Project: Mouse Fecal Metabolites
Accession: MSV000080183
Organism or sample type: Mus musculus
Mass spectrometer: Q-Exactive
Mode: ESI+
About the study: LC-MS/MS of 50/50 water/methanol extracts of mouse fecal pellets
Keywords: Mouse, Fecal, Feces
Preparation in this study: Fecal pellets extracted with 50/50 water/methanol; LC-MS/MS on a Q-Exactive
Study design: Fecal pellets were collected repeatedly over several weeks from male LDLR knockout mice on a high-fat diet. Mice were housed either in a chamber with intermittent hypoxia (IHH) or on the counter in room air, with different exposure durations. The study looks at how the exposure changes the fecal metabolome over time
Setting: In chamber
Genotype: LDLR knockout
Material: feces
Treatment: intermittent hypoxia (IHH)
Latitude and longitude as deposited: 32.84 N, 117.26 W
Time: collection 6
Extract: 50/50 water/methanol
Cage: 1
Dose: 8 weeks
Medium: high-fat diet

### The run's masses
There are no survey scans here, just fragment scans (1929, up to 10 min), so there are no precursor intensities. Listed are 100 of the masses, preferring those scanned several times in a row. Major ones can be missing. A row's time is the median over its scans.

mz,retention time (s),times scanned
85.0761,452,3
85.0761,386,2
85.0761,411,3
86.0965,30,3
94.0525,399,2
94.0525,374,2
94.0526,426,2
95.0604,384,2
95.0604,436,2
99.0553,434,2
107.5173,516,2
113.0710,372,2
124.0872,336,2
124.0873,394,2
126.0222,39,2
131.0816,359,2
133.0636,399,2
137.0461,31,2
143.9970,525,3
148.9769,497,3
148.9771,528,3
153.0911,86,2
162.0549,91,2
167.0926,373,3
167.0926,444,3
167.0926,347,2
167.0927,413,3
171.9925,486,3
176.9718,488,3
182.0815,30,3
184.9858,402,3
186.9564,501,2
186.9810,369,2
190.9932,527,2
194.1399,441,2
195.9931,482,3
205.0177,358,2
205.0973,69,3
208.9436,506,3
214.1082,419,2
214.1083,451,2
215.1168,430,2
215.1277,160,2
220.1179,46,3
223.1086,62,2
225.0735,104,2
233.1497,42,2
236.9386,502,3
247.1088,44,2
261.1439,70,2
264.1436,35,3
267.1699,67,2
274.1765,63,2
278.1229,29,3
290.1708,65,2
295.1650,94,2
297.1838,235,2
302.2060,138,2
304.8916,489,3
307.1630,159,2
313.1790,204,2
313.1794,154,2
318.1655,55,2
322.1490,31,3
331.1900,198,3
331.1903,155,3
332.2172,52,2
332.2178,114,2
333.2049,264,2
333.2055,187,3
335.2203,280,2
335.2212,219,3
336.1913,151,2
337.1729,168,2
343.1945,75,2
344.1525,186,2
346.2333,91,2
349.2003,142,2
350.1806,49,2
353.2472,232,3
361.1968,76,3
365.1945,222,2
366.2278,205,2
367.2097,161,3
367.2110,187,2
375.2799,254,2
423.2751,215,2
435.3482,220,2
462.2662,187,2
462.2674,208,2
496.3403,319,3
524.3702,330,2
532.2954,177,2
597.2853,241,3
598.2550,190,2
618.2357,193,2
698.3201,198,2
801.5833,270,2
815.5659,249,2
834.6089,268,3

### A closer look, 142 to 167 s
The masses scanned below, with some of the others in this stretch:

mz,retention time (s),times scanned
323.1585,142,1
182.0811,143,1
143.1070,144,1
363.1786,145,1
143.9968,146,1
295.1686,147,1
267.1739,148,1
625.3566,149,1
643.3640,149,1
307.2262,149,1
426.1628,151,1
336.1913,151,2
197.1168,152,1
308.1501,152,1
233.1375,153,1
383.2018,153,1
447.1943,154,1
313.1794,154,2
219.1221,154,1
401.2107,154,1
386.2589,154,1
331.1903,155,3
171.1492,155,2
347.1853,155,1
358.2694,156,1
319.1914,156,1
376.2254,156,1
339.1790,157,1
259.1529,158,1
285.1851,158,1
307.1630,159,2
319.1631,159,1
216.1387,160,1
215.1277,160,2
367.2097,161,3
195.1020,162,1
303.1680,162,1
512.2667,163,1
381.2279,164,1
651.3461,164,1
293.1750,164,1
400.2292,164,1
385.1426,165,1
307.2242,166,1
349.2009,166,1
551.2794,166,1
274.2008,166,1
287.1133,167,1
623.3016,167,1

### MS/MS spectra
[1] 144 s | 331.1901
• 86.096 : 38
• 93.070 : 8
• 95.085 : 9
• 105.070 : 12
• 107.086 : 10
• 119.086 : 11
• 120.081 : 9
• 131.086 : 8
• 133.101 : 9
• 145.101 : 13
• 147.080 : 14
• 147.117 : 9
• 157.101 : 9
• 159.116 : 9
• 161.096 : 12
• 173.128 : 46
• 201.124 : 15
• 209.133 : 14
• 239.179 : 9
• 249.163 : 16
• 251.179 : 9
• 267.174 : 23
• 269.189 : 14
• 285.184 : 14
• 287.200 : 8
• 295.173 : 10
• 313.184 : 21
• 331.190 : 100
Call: Neutral losses: CO2 to 287.200, CH2O2 to 285.184, CH2O2 + H2O to 267.174. By mass alone: 145.101 C11H13+, 119.086 C9H11+, 107.086 C8H11+, 105.070 C8H9+, 86.096 C5H12N+. Often a marker: 86.096 (leucine or isoleucine immonium); isomers are possible. No formula scored well. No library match.

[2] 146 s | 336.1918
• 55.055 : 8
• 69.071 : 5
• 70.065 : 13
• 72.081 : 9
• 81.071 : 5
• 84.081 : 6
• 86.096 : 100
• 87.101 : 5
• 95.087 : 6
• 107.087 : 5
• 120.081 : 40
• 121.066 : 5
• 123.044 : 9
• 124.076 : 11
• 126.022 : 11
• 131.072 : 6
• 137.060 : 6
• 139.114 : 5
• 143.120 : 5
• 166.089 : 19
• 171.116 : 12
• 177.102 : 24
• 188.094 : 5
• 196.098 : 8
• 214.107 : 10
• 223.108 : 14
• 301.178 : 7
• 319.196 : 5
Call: Fragment formulas: 223.108 C11H15N2O3+, 177.102 C10H13N2O+, 171.116 C13H15+, 120.081 C8H10N+, 86.096 C5H12N+, 70.065 C4H8N+. [M+H]+ of C17H25N3O4; a weak lead is Leu-Gly-Phe, CC(C)CC(N)C(=O)NCC(=O)NC(Cc1ccccc1)C(=O)O or something close to it.
Chance of each structure for C17H25N3O4 [M+H]+:
Leu-Gly-Phe, CC(C)CC(N)C(=O)NCC(=O)NC(Cc1ccccc1)C(=O)O, p=0.14
Ile-Gly-Phe, CCC(C)C(N)C(=O)NCC(=O)NC(Cc1ccccc1)C(=O)O, p=0.06
Gly-Leu-Phe, CC(C)CC(NC(=O)CN)C(=O)NC(Cc1ccccc1)C(=O)O, p=0.05
something else, p=0.75

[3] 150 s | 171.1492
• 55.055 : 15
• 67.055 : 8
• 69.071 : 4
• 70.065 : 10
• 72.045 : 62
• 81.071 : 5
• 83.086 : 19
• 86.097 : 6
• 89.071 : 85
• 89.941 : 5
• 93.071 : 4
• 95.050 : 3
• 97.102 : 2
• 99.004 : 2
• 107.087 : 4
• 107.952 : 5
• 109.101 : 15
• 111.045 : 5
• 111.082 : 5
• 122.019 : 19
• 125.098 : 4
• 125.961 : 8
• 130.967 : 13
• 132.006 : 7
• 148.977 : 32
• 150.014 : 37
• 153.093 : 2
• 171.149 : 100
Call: Fragments: 89.071 C3H9N2O+, 83.086 C6H11+, 72.045 C3H6NO+. [M+H]+ of C9H18N2O; best candidate, uncertain: 3-Cyclohexyl-1,1-dimethylurea, CN(C)C(=O)NC1CCCCC1.
Chance of each structure for C9H18N2O [M+H]+:
3-Cyclohexyl-1,1-dimethylurea, CN(C)C(=O)NC1CCCCC1, p=0.61
something else, p=0.39

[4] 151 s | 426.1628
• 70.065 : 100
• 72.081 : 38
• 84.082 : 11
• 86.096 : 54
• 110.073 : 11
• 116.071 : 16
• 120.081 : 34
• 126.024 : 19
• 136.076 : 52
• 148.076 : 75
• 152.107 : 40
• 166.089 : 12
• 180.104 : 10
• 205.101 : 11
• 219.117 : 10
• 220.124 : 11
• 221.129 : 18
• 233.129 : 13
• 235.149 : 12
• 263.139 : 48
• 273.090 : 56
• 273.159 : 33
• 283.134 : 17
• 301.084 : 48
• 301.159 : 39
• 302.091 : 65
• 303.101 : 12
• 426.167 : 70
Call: By mass alone: 120.081 C8H10N+, 116.071 C5H10NO2+, 86.096 C5H12N+, 72.081 C4H10N+, 70.065 C4H8N+. Often a marker: 120.081 (phenylalanine immonium), 86.096 (leucine or isoleucine immonium), 70.065 (proline immonium); isomers are possible. No formula scored well. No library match.

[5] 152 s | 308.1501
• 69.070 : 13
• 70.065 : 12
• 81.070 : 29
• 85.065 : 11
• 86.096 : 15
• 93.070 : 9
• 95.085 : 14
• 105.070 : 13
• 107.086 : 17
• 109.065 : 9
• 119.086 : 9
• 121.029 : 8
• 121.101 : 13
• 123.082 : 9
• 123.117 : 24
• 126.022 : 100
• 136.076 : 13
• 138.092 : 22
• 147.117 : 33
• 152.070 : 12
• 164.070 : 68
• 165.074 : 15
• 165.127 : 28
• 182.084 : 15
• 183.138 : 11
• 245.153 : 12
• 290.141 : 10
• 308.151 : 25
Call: Neutral losses: H2O to 290.141, C8H13NO5 to 105.070. Fragment formulas: 165.127 C11H17O+, 164.070 C9H10NO2+, 147.117 C11H15+, 126.022 C2H8NO3S+, 123.117 C9H15+, 81.070 C6H9+. Ion C13H26NO5S+, likely [M+H]+ of C13H25NO5S; structure open.

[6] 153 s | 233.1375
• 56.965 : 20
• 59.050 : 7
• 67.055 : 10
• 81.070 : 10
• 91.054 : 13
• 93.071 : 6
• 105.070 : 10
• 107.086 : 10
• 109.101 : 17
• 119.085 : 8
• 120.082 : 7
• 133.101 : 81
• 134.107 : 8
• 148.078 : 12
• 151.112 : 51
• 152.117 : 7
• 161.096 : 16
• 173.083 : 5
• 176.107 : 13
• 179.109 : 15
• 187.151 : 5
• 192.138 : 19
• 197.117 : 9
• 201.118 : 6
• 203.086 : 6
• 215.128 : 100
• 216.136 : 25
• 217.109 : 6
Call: Neutral losses: H2O to 215.128. Fragment formulas: 215.128 C11H19O4+, 151.112 C10H15O+, 133.101 C10H13+, 109.101 C8H13+. [M+H]+ of C11H20O5; a weak lead is 3-hydroxyundecanedioic acid, O=C(O)CCCCCCCC(O)CC(=O)O or something close to it.
Chance of each structure for C11H20O5 [M+H]+:
3-hydroxyundecanedioic acid, O=C(O)CCCCCCCC(O)CC(=O)O, p=0.35
something else, p=0.65

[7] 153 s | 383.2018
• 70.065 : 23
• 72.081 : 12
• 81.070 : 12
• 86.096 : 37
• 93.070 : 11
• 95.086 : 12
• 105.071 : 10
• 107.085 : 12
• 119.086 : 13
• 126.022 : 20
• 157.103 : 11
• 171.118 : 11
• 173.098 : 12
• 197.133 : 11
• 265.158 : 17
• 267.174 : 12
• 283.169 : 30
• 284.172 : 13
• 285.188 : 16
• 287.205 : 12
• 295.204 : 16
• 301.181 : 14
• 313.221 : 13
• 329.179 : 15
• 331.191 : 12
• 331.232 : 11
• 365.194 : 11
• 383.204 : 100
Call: By mass alone: 119.086 C9H11+, 107.085 C8H11+, 86.096 C5H12N+, 72.081 C4H10N+, 70.065 C4H8N+. Often a marker: 86.096 (leucine or isoleucine immonium), 70.065 (proline immonium); isomers are possible. No formula scored well. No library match.

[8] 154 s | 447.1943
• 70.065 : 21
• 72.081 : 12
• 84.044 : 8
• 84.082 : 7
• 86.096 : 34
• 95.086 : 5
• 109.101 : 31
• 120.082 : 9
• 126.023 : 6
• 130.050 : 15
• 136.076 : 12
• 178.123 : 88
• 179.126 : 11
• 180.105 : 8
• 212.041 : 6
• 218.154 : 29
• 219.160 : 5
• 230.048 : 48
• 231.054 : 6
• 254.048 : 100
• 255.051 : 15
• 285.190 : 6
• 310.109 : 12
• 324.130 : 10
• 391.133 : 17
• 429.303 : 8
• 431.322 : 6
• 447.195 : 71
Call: Neutral losses: C4H8 to 391.133. By mass alone: 130.050 C5H8NO3+, 109.101 C8H13+, 86.096 C5H12N+, 72.081 C4H10N+, 70.065 C4H8N+. Often a marker: 86.096 (leucine or isoleucine immonium), 70.065 (proline immonium); isomers are possible. No formula scored well. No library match.

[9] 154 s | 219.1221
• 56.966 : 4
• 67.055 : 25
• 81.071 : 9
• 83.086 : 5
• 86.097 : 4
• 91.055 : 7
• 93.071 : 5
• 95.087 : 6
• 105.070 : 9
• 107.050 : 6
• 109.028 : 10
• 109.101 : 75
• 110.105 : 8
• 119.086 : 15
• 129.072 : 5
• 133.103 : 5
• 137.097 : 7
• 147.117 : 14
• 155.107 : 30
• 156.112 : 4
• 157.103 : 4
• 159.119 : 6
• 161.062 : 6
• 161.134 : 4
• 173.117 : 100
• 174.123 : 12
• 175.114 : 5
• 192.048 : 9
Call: Neutral losses: CH2O2 to 173.117, CH2O2 + H2O to 155.107. Assigned product ions: 173.117 C9H17O3+, 155.107 C9H15O2+, 109.101 C8H13+, 67.055 C5H7+. [M+H]+ of C10H18O5; best candidate, uncertain: 2-Hydroxydecanedioic acid, O=C(O)CCCCCCCC(O)C(=O)O.
Chance of each structure for C10H18O5 [M+H]+:
2-Hydroxydecanedioic acid, O=C(O)CCCCCCCC(O)C(=O)O, p=0.55
something else, p=0.45

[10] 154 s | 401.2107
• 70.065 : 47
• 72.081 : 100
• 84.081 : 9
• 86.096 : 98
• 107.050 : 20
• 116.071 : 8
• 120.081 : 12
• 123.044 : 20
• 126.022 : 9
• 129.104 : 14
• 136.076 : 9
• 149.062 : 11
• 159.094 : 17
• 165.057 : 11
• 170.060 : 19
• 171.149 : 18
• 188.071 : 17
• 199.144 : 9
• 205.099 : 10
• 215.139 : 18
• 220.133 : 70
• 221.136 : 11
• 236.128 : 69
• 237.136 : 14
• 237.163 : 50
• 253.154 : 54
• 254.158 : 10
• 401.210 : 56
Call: Assigned product ions: 220.133 C13H18NO2+, 86.096 C5H12N+, 72.081 C4H10N+. Ion C22H29N2O5+, likely [M+H]+ of C22H28N2O5; structure open.
Chance of each structure for C22H28N2O5 [M+H]+:
O=C(CCc1ccc(O)cc1)NCCCCNC(=O)CCc1ccc(O)c(O)c1 (in silico), p=0.22
something else, p=0.78

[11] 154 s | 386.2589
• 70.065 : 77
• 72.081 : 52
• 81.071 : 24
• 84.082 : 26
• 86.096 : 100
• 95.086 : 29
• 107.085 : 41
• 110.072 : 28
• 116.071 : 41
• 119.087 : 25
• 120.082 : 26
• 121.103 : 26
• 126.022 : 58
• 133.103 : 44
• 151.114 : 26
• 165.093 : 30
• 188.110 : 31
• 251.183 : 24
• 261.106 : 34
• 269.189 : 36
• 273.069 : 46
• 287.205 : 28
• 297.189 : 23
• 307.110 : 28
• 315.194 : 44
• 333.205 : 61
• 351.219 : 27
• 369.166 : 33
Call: By mass alone: 116.071 C5H10NO2+, 107.085 C8H11+, 86.096 C5H12N+, 72.081 C4H10N+, 70.065 C4H8N+. Often a marker: 86.096 (leucine or isoleucine immonium), 70.065 (proline immonium); isomers are possible. No formula scored well. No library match.

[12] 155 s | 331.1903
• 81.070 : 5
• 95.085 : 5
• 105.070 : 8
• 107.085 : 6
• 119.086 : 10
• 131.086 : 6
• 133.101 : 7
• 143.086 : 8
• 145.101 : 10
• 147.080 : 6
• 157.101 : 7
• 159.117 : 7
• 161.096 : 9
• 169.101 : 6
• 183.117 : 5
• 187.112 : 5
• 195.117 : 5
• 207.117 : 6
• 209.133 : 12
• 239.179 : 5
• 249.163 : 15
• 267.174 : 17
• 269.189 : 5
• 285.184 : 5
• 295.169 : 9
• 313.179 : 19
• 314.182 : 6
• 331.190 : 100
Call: Neutral losses: H2O to 313.179, 2 H2O to 295.169, CH2O2 to 285.184, CH2O2 + H2O to 267.174. By mass alone: 159.117 C12H15+, 145.101 C11H13+, 143.086 C11H11+, 119.086 C9H11+, 105.070 C8H9+. No formula scored well. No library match.

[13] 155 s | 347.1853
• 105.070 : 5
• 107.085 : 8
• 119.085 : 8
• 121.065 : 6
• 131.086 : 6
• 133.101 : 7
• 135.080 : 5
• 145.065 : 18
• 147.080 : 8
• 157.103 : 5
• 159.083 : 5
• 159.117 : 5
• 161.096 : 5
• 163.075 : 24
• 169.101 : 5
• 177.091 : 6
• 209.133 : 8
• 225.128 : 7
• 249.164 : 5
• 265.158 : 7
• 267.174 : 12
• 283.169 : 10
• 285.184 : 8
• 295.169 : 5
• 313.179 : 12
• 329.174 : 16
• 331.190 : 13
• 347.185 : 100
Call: Fragment formulas: 163.075 C10H11O2+, 145.065 C10H9O+. Level 4: C20H27O5+.

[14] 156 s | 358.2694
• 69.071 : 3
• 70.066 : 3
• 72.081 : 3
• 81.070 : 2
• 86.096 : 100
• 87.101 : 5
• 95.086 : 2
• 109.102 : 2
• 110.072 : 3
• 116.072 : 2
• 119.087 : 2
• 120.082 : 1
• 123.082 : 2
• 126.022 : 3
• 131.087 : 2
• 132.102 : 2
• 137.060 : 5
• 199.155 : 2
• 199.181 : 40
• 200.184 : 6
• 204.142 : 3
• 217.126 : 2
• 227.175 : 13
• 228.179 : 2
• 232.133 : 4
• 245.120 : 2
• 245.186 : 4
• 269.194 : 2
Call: Assigned ions: 227.175 C12H23N2O2+, 199.181 C11H23N2O+, 86.096 C5H12N+. Ion C18H36N3O4+, likely [M+H]+ of C18H35N3O4; structure open.
Chance of each structure for C18H35N3O4 [M+H]+:
Leu-leu-leu, CC(C)CC(N)C(=O)NC(CC(C)C)C(=O)NC(CC(C)C)C(=O)O, p=0.15
Ile-Ile-Ile, CCC(C)C(N)C(=O)NC(C(=O)NC(C(=O)O)C(C)CC)C(C)CC, p=0.04
something else, p=0.81

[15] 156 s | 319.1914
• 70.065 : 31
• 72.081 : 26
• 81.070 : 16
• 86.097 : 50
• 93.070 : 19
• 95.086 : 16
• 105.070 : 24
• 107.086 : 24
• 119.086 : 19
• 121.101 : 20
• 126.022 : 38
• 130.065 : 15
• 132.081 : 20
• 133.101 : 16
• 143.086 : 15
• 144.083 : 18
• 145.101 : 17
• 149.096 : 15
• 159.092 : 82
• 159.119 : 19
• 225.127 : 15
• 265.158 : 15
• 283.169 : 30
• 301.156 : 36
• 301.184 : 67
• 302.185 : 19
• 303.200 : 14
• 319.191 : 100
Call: Neutral losses: 2 H2O to 283.169, 3 H2O to 265.158. By mass alone: 159.092 C10H11N2+, 107.086 C8H11+, 86.097 C5H12N+, 72.081 C4H10N+, 70.065 C4H8N+. Often a marker: 159.092 (tryptophan immonium), 86.097 (leucine or isoleucine immonium), 70.065 (proline immonium); isomers are possible. No formula scored well. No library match.

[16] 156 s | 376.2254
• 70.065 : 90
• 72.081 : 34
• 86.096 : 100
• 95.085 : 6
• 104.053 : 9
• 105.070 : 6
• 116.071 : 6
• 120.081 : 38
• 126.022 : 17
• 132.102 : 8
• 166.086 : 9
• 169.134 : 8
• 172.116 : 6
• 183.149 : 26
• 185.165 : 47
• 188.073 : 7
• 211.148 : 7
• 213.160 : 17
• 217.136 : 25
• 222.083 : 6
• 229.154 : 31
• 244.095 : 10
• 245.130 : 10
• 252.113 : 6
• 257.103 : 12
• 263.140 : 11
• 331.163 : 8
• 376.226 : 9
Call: Assigned product ions: 229.154 C11H21N2O3+, 185.165 C10H21N2O+, 120.081 C8H10N+, 86.096 C5H12N+, 72.081 C4H10N+, 70.065 C4H8N+. Ion C20H30N3O4+, likely [M+H]+ of C20H29N3O4; structure open.

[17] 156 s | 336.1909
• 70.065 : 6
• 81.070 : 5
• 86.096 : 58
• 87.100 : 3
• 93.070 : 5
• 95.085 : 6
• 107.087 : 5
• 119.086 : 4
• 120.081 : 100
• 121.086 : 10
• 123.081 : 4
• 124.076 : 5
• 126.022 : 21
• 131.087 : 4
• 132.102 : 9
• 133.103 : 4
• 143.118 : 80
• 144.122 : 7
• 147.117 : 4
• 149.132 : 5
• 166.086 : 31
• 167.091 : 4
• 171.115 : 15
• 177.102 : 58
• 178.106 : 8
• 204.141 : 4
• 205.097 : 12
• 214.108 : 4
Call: Fragments: 205.097 C11H13N2O2+, 177.102 C10H13N2O+, 166.086 C9H12NO2+, 143.118 C7H15N2O+, 120.081 C8H10N+, 86.096 C5H12N+. [M+H]+ of C17H25N3O4; a weak lead is Gly-Leu-Phe, CC(C)CC(NC(=O)CN)C(=O)NC(Cc1ccccc1)C(=O)O or something close to it.
Chance of each structure for C17H25N3O4 [M+H]+:
Gly-Leu-Phe, CC(C)CC(NC(=O)CN)C(=O)NC(Cc1ccccc1)C(=O)O, p=0.29
Gly-Phe-Leu, CC(C)CC(NC(=O)C(Cc1ccccc1)NC(=O)CN)C(=O)O, p=0.05
Gly-Phe-Ile, CCC(C)C(NC(=O)C(Cc1ccccc1)NC(=O)CN)C(=O)O, p=0.05
Gly-Ile-Phe, CCC(C)C(NC(=O)CN)C(=O)NC(Cc1ccccc1)C(=O)O, p=0.05
something else, p=0.56

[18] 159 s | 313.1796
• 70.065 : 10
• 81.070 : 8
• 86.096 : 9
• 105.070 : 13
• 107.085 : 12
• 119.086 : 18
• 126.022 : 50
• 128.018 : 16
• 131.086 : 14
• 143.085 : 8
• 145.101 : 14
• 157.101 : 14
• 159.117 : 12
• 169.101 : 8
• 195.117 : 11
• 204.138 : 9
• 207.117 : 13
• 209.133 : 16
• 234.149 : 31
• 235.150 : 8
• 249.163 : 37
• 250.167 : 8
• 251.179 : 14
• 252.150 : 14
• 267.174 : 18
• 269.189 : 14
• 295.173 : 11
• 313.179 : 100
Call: Neutral losses: CO2 to 269.189, CH2O2 to 267.174, CH2O2 + H2O to 249.163. By mass alone: 157.101 C12H13+, 145.101 C11H13+, 131.086 C10H11+, 119.086 C9H11+, 105.070 C8H9+. No formula scored well. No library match.

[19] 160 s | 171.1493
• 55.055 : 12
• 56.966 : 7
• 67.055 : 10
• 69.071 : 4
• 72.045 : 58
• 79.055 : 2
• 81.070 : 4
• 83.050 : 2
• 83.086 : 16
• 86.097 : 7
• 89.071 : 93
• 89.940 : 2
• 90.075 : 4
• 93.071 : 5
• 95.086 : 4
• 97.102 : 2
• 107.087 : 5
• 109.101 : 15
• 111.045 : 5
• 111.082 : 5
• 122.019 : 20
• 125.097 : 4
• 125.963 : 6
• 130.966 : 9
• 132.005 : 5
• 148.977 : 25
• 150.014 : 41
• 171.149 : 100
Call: Fragments: 109.101 C8H13+, 89.071 C3H9N2O+, 83.086 C6H11+, 72.045 C3H6NO+. [M+H]+ of C9H18N2O; best candidate, uncertain: 3-Cyclohexyl-1,1-dimethylurea, CN(C)C(=O)NC1CCCCC1.
Chance of each structure for C9H18N2O [M+H]+:
3-Cyclohexyl-1,1-dimethylurea, CN(C)C(=O)NC1CCCCC1, p=0.61
something else, p=0.39

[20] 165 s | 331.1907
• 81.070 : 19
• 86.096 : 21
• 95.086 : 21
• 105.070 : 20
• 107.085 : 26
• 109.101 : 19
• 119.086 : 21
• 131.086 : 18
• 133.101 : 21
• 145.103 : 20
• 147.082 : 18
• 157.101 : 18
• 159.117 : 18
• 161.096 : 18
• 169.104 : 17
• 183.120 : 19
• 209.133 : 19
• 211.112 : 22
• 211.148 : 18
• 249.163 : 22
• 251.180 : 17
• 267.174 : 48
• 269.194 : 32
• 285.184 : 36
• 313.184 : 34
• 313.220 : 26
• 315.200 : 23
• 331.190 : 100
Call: Neutral losses: CH2O2 to 285.184, CH2O2 + H2O to 267.174. By mass alone: 133.101 C10H13+, 119.086 C9H11+, 107.085 C8H11+, 95.086 C7H11+, 86.096 C5H12N+. Often a marker: 86.096 (leucine or isoleucine immonium); isomers are possible. No formula scored well. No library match.

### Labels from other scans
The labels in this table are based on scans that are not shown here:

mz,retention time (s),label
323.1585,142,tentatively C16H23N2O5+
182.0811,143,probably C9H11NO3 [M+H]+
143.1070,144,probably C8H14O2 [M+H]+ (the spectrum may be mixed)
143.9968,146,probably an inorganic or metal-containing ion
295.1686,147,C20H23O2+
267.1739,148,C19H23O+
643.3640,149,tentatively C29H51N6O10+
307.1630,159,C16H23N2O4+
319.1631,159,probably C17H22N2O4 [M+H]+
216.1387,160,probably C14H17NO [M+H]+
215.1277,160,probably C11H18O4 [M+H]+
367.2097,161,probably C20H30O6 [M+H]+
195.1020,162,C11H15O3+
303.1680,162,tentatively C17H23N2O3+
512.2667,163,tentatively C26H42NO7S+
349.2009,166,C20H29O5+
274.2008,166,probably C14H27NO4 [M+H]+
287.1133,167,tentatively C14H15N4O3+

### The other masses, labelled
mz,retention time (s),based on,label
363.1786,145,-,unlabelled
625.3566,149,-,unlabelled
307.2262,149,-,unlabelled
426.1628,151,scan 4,unlabelled
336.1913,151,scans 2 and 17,"tentatively Leu-Gly-Phe or an isomer, C17H25N3O4 [M+H]+"
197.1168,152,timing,probably [M+H-2H2O]+ of the molecule that gives 233.1375 (tentatively 3-hydroxyundecanedioic acid or an isomer)
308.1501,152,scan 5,probably C13H25NO5S [M+H]+
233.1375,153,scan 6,"tentatively 3-hydroxyundecanedioic acid or an isomer, C11H20O5 [M+H]+"
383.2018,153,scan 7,unlabelled
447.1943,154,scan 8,unlabelled
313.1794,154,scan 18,unlabelled
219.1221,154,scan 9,"tentatively 2-Hydroxydecanedioic acid, C10H18O5 [M+H]+"
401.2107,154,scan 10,probably C22H28N2O5 [M+H]+
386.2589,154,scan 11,unlabelled
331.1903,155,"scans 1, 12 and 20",unlabelled
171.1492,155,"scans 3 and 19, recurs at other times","tentatively 3-Cyclohexyl-1,1-dimethylurea, C9H18N2O [M+H]+ (perhaps background, or a peak's tail)"
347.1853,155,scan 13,C20H27O5+
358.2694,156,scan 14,probably C18H35N3O4 [M+H]+
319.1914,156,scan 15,unlabelled
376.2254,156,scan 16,probably C20H29N3O4 [M+H]+
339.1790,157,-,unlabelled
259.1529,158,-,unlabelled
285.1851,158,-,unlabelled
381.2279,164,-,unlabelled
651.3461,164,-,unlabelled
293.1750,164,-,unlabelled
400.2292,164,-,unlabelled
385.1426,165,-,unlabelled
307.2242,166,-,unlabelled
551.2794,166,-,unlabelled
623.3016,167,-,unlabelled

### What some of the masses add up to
- At 153 s, 2 masses probably come from one molecule, tentatively 3-hydroxyundecanedioic acid or an isomer (C11H20O5): 233.1375 [M+H]+ and 197.1168 [M+H-2H2O]+.